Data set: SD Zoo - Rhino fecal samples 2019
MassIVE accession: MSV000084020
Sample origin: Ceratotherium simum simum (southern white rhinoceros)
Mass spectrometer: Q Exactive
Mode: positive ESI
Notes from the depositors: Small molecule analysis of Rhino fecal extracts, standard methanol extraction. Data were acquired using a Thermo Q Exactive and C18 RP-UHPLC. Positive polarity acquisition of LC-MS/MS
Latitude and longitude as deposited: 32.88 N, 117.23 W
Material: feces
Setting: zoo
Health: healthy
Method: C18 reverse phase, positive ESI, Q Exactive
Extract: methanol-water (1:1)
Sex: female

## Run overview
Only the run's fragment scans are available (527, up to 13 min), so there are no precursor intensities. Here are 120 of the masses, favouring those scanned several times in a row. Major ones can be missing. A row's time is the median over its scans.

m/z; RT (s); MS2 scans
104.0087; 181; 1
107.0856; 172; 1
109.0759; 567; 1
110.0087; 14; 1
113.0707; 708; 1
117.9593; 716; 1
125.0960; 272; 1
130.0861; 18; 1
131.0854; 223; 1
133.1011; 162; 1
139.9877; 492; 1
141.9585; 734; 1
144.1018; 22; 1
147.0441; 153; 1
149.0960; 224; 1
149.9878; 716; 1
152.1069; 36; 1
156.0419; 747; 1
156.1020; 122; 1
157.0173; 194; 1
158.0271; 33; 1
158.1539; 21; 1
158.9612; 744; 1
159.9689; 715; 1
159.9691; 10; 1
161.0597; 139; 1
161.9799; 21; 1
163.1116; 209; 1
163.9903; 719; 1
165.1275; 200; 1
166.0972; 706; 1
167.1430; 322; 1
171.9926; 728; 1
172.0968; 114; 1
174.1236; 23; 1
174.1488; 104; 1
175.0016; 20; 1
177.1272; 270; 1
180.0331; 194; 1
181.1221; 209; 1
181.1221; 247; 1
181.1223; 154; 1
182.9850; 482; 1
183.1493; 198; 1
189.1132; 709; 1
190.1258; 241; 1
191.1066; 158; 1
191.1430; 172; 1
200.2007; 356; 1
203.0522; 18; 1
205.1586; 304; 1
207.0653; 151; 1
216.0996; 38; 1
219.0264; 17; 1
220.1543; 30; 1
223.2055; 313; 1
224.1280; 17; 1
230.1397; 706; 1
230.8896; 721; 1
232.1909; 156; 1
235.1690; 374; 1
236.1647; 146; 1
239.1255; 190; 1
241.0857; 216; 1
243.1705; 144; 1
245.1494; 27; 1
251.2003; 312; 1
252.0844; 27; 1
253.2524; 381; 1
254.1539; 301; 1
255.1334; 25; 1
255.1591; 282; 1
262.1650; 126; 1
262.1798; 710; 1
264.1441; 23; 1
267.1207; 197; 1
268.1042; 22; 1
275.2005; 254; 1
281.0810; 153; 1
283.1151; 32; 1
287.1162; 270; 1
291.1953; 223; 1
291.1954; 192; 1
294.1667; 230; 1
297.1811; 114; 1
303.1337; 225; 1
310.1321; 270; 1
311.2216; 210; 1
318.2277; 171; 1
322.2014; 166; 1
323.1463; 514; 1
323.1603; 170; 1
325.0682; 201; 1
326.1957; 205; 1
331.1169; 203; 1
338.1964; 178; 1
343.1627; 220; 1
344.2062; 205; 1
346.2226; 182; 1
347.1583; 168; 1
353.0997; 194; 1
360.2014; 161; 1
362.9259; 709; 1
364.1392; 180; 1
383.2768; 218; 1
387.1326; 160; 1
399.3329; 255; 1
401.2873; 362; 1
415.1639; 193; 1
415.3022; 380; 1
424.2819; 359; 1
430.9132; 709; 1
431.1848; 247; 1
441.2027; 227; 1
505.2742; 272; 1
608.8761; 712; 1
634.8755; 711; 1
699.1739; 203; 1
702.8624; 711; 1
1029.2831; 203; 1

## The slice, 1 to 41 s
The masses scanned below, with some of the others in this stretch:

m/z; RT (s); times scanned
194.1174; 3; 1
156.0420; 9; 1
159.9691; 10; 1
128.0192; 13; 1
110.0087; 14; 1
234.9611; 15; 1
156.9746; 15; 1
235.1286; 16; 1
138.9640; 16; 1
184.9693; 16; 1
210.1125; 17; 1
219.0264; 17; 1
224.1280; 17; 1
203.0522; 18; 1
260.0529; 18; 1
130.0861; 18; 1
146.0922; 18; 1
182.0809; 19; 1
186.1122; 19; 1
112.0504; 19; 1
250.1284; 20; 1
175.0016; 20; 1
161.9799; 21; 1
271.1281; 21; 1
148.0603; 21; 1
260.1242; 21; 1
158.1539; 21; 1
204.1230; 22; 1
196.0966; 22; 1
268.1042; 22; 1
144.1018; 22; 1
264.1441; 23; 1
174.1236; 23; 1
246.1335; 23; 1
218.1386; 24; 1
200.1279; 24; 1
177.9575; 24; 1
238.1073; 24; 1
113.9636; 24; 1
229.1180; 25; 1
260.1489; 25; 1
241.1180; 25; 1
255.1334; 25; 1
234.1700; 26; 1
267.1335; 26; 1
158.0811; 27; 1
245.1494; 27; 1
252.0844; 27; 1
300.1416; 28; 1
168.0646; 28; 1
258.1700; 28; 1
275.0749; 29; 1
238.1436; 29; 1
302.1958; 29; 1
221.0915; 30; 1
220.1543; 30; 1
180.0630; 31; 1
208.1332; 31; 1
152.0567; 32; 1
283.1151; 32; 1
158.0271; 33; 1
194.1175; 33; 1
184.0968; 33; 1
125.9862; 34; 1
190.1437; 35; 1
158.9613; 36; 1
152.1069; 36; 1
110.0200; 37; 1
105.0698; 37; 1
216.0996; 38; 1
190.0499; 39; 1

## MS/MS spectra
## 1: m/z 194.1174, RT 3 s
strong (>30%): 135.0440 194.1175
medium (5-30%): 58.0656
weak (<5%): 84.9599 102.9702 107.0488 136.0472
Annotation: The ion is C11H16NO2+. (p = 1.00).
Fragment ions:
m/z 194.1175 C11H16NO2+ (precursor)
m/z 135.0440 C8H7O2+ (C3H9N lost)
m/z 58.0656 C3H8N+
Candidates for C11H16NO2 [M]+, with the chance of each:
(4-carboxyphenyl)methyl-trimethylazanium, C[N+](C)(C)Cc1ccc(C(=O)O)cc1 (32%)
(3-carboxyphenyl)methyl-trimethylazanium, C[N+](C)(C)Cc1cccc(C(=O)O)c1 (5%)
none of these (63%)

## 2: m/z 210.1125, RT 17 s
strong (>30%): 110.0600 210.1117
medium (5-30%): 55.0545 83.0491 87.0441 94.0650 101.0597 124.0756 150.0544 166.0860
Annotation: Ion C11H16NO3+, likely [M+H]+ of C11H15NO3; structure open. (p = 0.78).
Fragment ions:
m/z 210.1117 C11H16NO3+ (precursor)
m/z 166.0860 C9H12NO2+ (C2H4O lost)
m/z 150.0544 C8H8NO2+ (C3H8O lost)
m/z 124.0756 C7H10NO+ (C4H6O2 lost)
m/z 110.0600 C6H8NO+
m/z 101.0597 C5H9O2+
m/z 94.0650 C6H8N+
m/z 87.0441 C4H7O2+
m/z 83.0491 C5H7O+
m/z 55.0545 C4H7+

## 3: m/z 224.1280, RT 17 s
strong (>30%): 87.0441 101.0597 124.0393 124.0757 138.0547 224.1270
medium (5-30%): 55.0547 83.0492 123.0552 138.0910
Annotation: The ion is C12H18NO3+. (p = 0.98).
Fragment ions:
m/z 224.1270 C12H18NO3+ (precursor)
m/z 138.0910 C8H12NO+ (C4H6O2 lost)
m/z 138.0547 C7H8NO2+ (C5H10O lost)
m/z 124.0757 C7H10NO+
m/z 124.0393 C6H6NO2+
m/z 101.0597 C5H9O2+
m/z 87.0441 C4H7O2+
m/z 83.0492 C5H7O+
m/z 55.0547 C4H7+

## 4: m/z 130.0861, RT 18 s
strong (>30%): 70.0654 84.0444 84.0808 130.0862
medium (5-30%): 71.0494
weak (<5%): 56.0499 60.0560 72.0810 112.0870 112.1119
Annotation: The ion is C6H12NO2+. (p = 1.00).
Fragment ions:
m/z 130.0862 C6H12NO2+ (precursor)
m/z 84.0808 C5H10N+ (CH2O2 lost)
m/z 84.0444 C4H6NO+ (C2H6O lost)
m/z 72.0810 C4H10N+ (C2H2O2 lost)
m/z 71.0494 C4H7O+ (C2H5NO lost)
m/z 70.0654 C4H8N+ (C2H4O2 lost)

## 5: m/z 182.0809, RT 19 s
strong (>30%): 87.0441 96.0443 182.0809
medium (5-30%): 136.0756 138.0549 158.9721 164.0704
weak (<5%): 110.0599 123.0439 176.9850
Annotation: The ion is C9H12NO3+. (p = 1.00).
Fragment ions:
m/z 182.0809 C9H12NO3+ (precursor)
m/z 164.0704 C9H10NO2+ (H2O lost)
m/z 138.0549 C7H8NO2+ (C2H4O lost)
m/z 136.0756 C8H10NO+ (CH2O2 lost)
m/z 123.0439 C7H7O2+ (C2H5NO lost)
m/z 110.0599 C6H8NO+ (C3H4O2 lost)
m/z 96.0443 C5H6NO+ (C4H6O2 lost)
m/z 87.0441 C4H7O2+ (C5H5NO lost)
Candidates for C9H11NO3 [M+H]+, with the chance of each:
4-(4-oxo-1-pyridinyl)butanoic acid, O=C(O)CCCn1ccc(=O)cc1 (6%)
4-(2-oxo-1-pyridinyl)butanoic acid, O=C(O)CCCn1ccccc1=O (4%)
O=C([O-])CCC[n+]1cccc(O)c1 (in silico) (4%)
none of these (86%)

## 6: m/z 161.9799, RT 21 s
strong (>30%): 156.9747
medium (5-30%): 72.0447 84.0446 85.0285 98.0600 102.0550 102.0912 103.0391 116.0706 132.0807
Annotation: No confident formula. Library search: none.

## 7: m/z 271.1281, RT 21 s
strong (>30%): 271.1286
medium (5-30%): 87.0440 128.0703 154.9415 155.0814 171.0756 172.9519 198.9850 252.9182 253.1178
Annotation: Ion C12H19N2O5+, likely [M+H]+ of C12H18N2O5; structure open. (p = 0.74). Class: Carboxylic acids and derivatives. This scan alone may not settle the call.
Fragment ions:
m/z 271.1286 C12H19N2O5+ (precursor)
m/z 253.1178 C12H17N2O4+ (H2O lost)
m/z 171.0756 C7H11N2O3+
m/z 155.0814 C7H11N2O2+
m/z 128.0703 C6H10NO2+
m/z 87.0440 C4H7O2+

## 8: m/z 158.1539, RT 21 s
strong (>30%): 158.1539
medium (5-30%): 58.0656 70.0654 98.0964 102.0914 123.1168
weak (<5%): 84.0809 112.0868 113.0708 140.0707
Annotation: [M+H]+ of C9H19NO; best candidate, uncertain: 2,2,6,6-Tetramethyl-4-piperidinol, CC1(C)CC(O)CC(C)(C)N1. (p = 0.64).
Fragment ions:
m/z 158.1539 C9H20NO+ (precursor)
m/z 123.1168 C9H15+ (H2O + NH3 lost)
m/z 102.0914 C5H12NO+ (C4H8 lost)
m/z 98.0964 C6H12N+ (C3H8O lost)
m/z 84.0809 C5H10N+ (C4H10O lost)
m/z 70.0654 C4H8N+ (C5H12O lost)
m/z 58.0656 C3H8N+
Candidates for C9H19NO [M+H]+, with the chance of each:
2,2,6,6-Tetramethyl-4-piperidinol, CC1(C)CC(O)CC(C)(C)N1 (64%)
none of these (36%)

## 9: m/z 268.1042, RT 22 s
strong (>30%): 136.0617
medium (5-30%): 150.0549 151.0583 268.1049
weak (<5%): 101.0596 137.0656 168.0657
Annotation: [M+H]+ of C10H13N5O4, probably Adenosine, Nc1ncnc2c1ncn2C1OC(CO)C(O)C1O. (p = 0.76).
Fragment ions:
m/z 268.1049 C10H14N5O4+ (precursor)
m/z 150.0549 C8H8NO2+
m/z 136.0617 C5H6N5+ protonated adenine
Candidates for C10H13N5O4 [M+H]+, with the chance of each:
Adenosine, Nc1ncnc2c1ncn2C1OC(CO)C(O)C1O (76%)
none of these (24%)

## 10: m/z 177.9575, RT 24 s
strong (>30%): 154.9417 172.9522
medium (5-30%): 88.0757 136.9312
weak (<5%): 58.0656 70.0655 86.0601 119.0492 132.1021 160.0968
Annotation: Likely inorganic or metal-containing ion. (p = 0.80)

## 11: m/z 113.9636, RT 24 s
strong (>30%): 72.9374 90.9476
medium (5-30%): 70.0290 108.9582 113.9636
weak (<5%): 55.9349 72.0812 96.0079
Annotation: Reads as iron adduct ion (FeC2H4NO+). (p = 0.97)

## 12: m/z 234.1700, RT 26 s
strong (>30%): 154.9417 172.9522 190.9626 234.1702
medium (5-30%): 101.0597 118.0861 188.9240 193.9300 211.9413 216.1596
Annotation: Ion C11H24NO4+, likely [M+H]+ of C11H23NO4; structure open. Some main peaks are unassigned, so the spectrum may be mixed.

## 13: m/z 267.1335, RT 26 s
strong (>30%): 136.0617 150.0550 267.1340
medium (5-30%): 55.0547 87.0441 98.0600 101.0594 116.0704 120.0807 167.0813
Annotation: Best ion formula, uncertain: C13H19N2O4+. Another ion of the same compound would help confirm this. (p = 0.66).
Fragment ions:
m/z 267.1340 C13H19N2O4+ (precursor)
m/z 167.0813 C8H11N2O2+
m/z 150.0550 C8H8NO2+
m/z 120.0807 C8H10N+
m/z 116.0704 C5H10NO2+
m/z 101.0594 C5H9O2+
m/z 98.0600 C5H8NO+
m/z 87.0441 C4H7O2+
m/z 55.0547 C4H7+

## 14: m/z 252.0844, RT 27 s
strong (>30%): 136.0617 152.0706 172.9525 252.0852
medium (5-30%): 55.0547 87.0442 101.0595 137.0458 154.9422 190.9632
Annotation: Best ion formula, uncertain: C10H15NNaO5+. Another ion of the same compound would help confirm this.

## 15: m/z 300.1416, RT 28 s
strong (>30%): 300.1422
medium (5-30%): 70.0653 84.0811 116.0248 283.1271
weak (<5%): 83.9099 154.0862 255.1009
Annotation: Best ion formula, uncertain: C12H23NNaO6+. Another ion of the same compound would help confirm this. (p = 0.90).
Fragment ions:
m/z 300.1422 C12H23NNaO6+ (precursor)
m/z 154.0862 C8H12NO2+
m/z 84.0811 C5H10N+
m/z 70.0653 C4H8N+

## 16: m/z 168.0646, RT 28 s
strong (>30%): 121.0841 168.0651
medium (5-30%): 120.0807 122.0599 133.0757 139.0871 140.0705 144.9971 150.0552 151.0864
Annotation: Best ion formula, uncertain: C8H10NO3+.

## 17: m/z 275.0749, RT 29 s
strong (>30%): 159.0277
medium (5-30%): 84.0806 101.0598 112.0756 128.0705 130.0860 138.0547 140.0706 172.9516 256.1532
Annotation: [M+Na]+ of C10H12N4O4; a weak lead is Deoxyinosine, O=c1[nH]cnc2c1ncn2C1CC(O)C(CO)O1 or something close to it. (p = 0.62). Class: Purine nucleosides.
Fragment ions:
m/z 159.0277 C5H4N4NaO+
m/z 140.0706 C7H10NO2+
m/z 138.0547 C7H8NO2+
m/z 128.0705 C6H10NO2+
m/z 112.0756 C6H10NO+
m/z 101.0598 C5H9O2+
m/z 84.0806 C5H10N+
Candidates for C10H12N4O4 [M+Na]+, with the chance of each:
Deoxyinosine, O=c1[nH]cnc2c1ncn2C1CC(O)C(CO)O1 (48%)
none of these (52%)

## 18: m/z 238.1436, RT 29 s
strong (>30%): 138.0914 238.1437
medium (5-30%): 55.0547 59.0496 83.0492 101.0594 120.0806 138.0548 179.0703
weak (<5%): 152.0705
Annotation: Ion C13H20NO3+, likely [M+H]+ of C13H19NO3; structure open. (p = 0.70).
Fragment ions:
m/z 238.1437 C13H20NO3+ (precursor)
m/z 179.0703 C10H11O3+ (C3H9N lost)
m/z 152.0705 C8H10NO2+ (C5H10O lost)
m/z 138.0914 C8H12NO+
m/z 138.0548 C7H8NO2+
m/z 120.0806 C8H10N+
m/z 101.0594 C5H9O2+
m/z 83.0492 C5H7O+
m/z 59.0496 C3H7O+
m/z 55.0547 C4H7+
Candidates for C13H19NO3 [M+H]+, with the chance of each:
7-Angelylretronecine, CC=C(C)C(=O)OC1CCN2CC=C(CO)C12 (38%)
CC=C(C)C(=O)OCC1=CCN2CCC(O)C12 (7%)
CC=C(C)C(=O)OCC1=CCN2CC(O)CC12 (6%)
CC=C(C)C(=O)OC1CC2C(CO)=CCN2C1 (5%)
none of these (44%)

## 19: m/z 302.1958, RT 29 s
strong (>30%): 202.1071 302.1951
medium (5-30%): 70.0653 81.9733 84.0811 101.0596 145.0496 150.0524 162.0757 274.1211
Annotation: [M+H]+ of C15H27NO5; best candidate, uncertain: CC1(C)CC(O)CC(C)(C)N1CCOC(=O)CCC(=O)O. (p = 0.70).
Fragment ions:
m/z 302.1951 C15H28NO5+ (precursor)
m/z 202.1071 C9H16NO4+
m/z 162.0757 C6H12NO4+
m/z 145.0496 C6H9O4+
m/z 101.0596 C5H9O2+
m/z 84.0811 C5H10N+
m/z 70.0653 C4H8N+
Candidates for C15H27NO5 [M+H]+, with the chance of each:
CC1(C)CC(O)CC(C)(C)N1CCOC(=O)CCC(=O)O (70%)
none of these (30%)

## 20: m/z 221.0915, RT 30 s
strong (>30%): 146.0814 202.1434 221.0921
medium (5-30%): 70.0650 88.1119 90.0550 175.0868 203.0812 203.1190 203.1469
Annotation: Best ion formula, uncertain: C11H13N2O3+.

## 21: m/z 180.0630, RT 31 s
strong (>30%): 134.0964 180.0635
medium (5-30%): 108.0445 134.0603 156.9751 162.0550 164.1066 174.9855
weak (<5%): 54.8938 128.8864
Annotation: The ion is C7H11NNaO3+. Another ion of the same compound would help confirm this.

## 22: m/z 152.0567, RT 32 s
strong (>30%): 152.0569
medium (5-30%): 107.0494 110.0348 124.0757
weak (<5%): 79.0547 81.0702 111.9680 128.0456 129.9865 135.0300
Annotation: The ion is C5H6N5O+.

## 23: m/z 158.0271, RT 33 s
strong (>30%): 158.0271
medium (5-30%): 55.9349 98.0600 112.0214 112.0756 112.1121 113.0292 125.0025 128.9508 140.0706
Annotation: Best ion formula, uncertain: C6H8NO2S+. This spectrum alone may not be enough to confirm it.

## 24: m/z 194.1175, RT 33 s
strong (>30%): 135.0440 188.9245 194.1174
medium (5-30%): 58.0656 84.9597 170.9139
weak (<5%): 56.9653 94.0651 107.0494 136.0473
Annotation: [M]+ of C11H16NO2; best candidate, uncertain: (4-carboxyphenyl)methyl-trimethylazanium, C[N+](C)(C)Cc1ccc(C(=O)O)cc1. (p = 0.67).
Fragment ions:
m/z 194.1174 C11H16NO2+ (precursor)
m/z 135.0440 C8H7O2+ (C3H9N lost)
m/z 107.0494 C7H7O+ (C4H9NO lost)
m/z 94.0651 C6H8N+
m/z 58.0656 C3H8N+
Candidates for C11H16NO2 [M]+, with the chance of each:
(4-carboxyphenyl)methyl-trimethylazanium, C[N+](C)(C)Cc1ccc(C(=O)O)cc1 (67%)
(3-carboxyphenyl)methyl-trimethylazanium, C[N+](C)(C)Cc1cccc(C(=O)O)c1 (3%)
none of these (30%)

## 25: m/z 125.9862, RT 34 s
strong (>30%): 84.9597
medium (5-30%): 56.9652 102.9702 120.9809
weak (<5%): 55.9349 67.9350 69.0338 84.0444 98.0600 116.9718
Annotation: Reads as calcium adduct ion (CaC3H4NO2+). (p = 0.65)

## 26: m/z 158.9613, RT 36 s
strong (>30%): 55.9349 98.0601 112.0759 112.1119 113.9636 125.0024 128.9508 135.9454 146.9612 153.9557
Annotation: Likely salt cluster ion. (p = 0.97)

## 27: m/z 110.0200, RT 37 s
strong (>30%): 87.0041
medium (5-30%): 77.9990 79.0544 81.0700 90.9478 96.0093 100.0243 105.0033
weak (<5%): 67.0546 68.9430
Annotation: Likely inorganic or metal-containing ion. This scan alone may not settle the call. (p = 0.89)

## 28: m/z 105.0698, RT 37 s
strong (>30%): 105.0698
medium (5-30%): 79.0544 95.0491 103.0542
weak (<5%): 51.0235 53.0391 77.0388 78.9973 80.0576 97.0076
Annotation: The ion is C8H9+.

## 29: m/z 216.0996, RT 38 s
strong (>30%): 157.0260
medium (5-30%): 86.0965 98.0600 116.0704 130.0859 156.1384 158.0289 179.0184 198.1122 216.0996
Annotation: Ion C11H15NNaO2+, likely [M+Na]+ of C11H15NO2; structure open. This scan alone may not settle the call. (p = 0.74).
Fragment ions:
m/z 216.0996 C11H15NNaO2+ (precursor)
m/z 157.0260 C8H6NaO2+ (C3H9N lost)
m/z 130.0859 C6H12NO2+ (C5H3Na lost)
m/z 116.0704 C5H10NO2+
m/z 98.0600 C5H8NO+
m/z 86.0965 C5H12N+

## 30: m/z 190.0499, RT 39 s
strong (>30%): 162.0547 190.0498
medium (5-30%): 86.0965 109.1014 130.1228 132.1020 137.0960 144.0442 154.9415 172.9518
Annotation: [M+H]+ of C10H7NO3; best candidate, uncertain: Kynurenic acid, O=C(O)c1cc(=O)c2ccccc2[nH]1. (p = 0.60).
Fragment ions:
m/z 190.0498 C10H8NO3+ (precursor)
m/z 162.0547 C9H8NO2+ (CO lost)
m/z 144.0442 C9H6NO+ (CH2O2 lost)
Candidates for C10H7NO3 [M+H]+, with the chance of each:
Kynurenic acid, O=C(O)c1cc(=O)c2ccccc2[nH]1 (60%)
8-hydroxy-2-quinolinecarboxylic acid, O=C(O)c1ccc2cccc(O)c2n1 (10%)
none of these (30%)

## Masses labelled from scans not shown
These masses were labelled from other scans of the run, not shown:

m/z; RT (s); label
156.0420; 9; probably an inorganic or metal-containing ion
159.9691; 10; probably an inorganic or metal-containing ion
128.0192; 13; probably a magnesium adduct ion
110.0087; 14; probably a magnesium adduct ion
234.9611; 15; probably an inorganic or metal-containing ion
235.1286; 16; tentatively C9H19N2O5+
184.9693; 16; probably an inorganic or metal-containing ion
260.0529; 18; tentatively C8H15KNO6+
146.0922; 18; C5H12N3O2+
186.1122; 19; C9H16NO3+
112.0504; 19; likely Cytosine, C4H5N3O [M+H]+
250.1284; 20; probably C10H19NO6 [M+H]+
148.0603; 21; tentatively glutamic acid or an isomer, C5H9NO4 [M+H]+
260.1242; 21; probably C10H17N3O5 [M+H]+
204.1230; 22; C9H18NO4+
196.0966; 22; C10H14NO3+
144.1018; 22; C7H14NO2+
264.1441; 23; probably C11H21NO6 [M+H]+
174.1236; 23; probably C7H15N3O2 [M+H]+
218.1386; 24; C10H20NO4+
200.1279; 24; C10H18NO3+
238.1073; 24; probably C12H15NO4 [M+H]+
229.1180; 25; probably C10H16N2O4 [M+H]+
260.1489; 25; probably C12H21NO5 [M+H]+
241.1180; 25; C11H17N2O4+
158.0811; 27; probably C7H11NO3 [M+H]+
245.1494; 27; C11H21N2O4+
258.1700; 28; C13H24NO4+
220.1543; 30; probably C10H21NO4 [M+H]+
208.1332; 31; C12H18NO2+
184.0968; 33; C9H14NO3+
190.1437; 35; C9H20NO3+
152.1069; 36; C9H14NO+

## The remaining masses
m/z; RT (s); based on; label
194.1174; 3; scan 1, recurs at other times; C11H16NO2+ (perhaps background, or a peak's tail)
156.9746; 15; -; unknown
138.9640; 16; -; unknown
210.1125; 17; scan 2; probably C11H15NO3 [M+H]+
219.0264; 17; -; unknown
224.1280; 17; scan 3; C12H18NO3+
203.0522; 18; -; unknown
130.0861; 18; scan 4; C6H12NO2+
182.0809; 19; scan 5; C9H12NO3+
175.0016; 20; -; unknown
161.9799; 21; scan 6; unknown
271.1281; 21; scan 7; probably C12H18N2O5 [M+H]+
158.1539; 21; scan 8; tentatively 2,2,6,6-Tetramethyl-4-piperidinol, C9H19NO [M+H]+, usually a lab contaminant
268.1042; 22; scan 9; likely Adenosine, C10H13N5O4 [M+H]+
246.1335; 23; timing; probably [M+H-H2O]+ of the molecule that gives 264.1441 (C11H21NO6)
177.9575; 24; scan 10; probably an inorganic or metal-containing ion
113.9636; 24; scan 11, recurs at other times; probably an iron adduct ion (perhaps background, or a peak's tail)
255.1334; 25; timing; probably [M+NH4]+ of the molecule that gives 238.1073 (C12H15NO4)
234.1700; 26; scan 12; probably C11H23NO4 [M+H]+ (the spectrum may be mixed)
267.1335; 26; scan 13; tentatively C13H19N2O4+
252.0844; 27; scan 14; tentatively C10H15NNaO5+
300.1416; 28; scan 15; tentatively C12H23NNaO6+
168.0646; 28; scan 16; tentatively C8H10NO3+
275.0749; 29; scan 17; tentatively Deoxyinosine or an isomer, C10H12N4O4 [M+Na]+
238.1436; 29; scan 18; probably C13H19NO3 [M+H]+
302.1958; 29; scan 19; tentatively CC1(C)CC(O)CC(C)(C)N1CCOC(=O)CCC(=O)O, C15H27NO5 [M+H]+, usually a lab contaminant
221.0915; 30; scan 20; tentatively C11H13N2O3+
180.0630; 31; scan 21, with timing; probably [M+Na]+ of the molecule that gives 158.0811 (C7H11NO3)
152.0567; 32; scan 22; probably C5H6N5O+
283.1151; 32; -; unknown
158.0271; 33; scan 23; tentatively C6H8NO2S+
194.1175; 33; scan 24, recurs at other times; tentatively (4-carboxyphenyl)methyl-trimethylazanium, C11H16NO2 [M]+, usually a lab contaminant (perhaps background, or a peak's tail)
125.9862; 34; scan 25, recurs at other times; probably a calcium adduct ion (perhaps background, or a peak's tail)
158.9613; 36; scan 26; probably a salt cluster ion
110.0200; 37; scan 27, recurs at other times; probably an inorganic or metal-containing ion (perhaps background, or a peak's tail)
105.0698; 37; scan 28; probably C8H9+
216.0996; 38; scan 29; probably C11H15NO2 [M+Na]+
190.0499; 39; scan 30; tentatively Kynurenic acid, C10H7NO3 [M+H]+

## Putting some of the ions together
- At 23 s, 2 masses probably come from one molecule, C11H21NO6: 264.1441 [M+H]+ and 246.1335 [M+H-H2O]+.
- At 24 s, 2 masses probably come from one molecule, C12H15NO4: 238.1073 [M+H]+ and 255.1334 [M+NH4]+.
- At 27 s, 2 masses probably come from one molecule, C7H11NO3: 158.0811 [M+H]+ and 180.0630 [M+Na]+.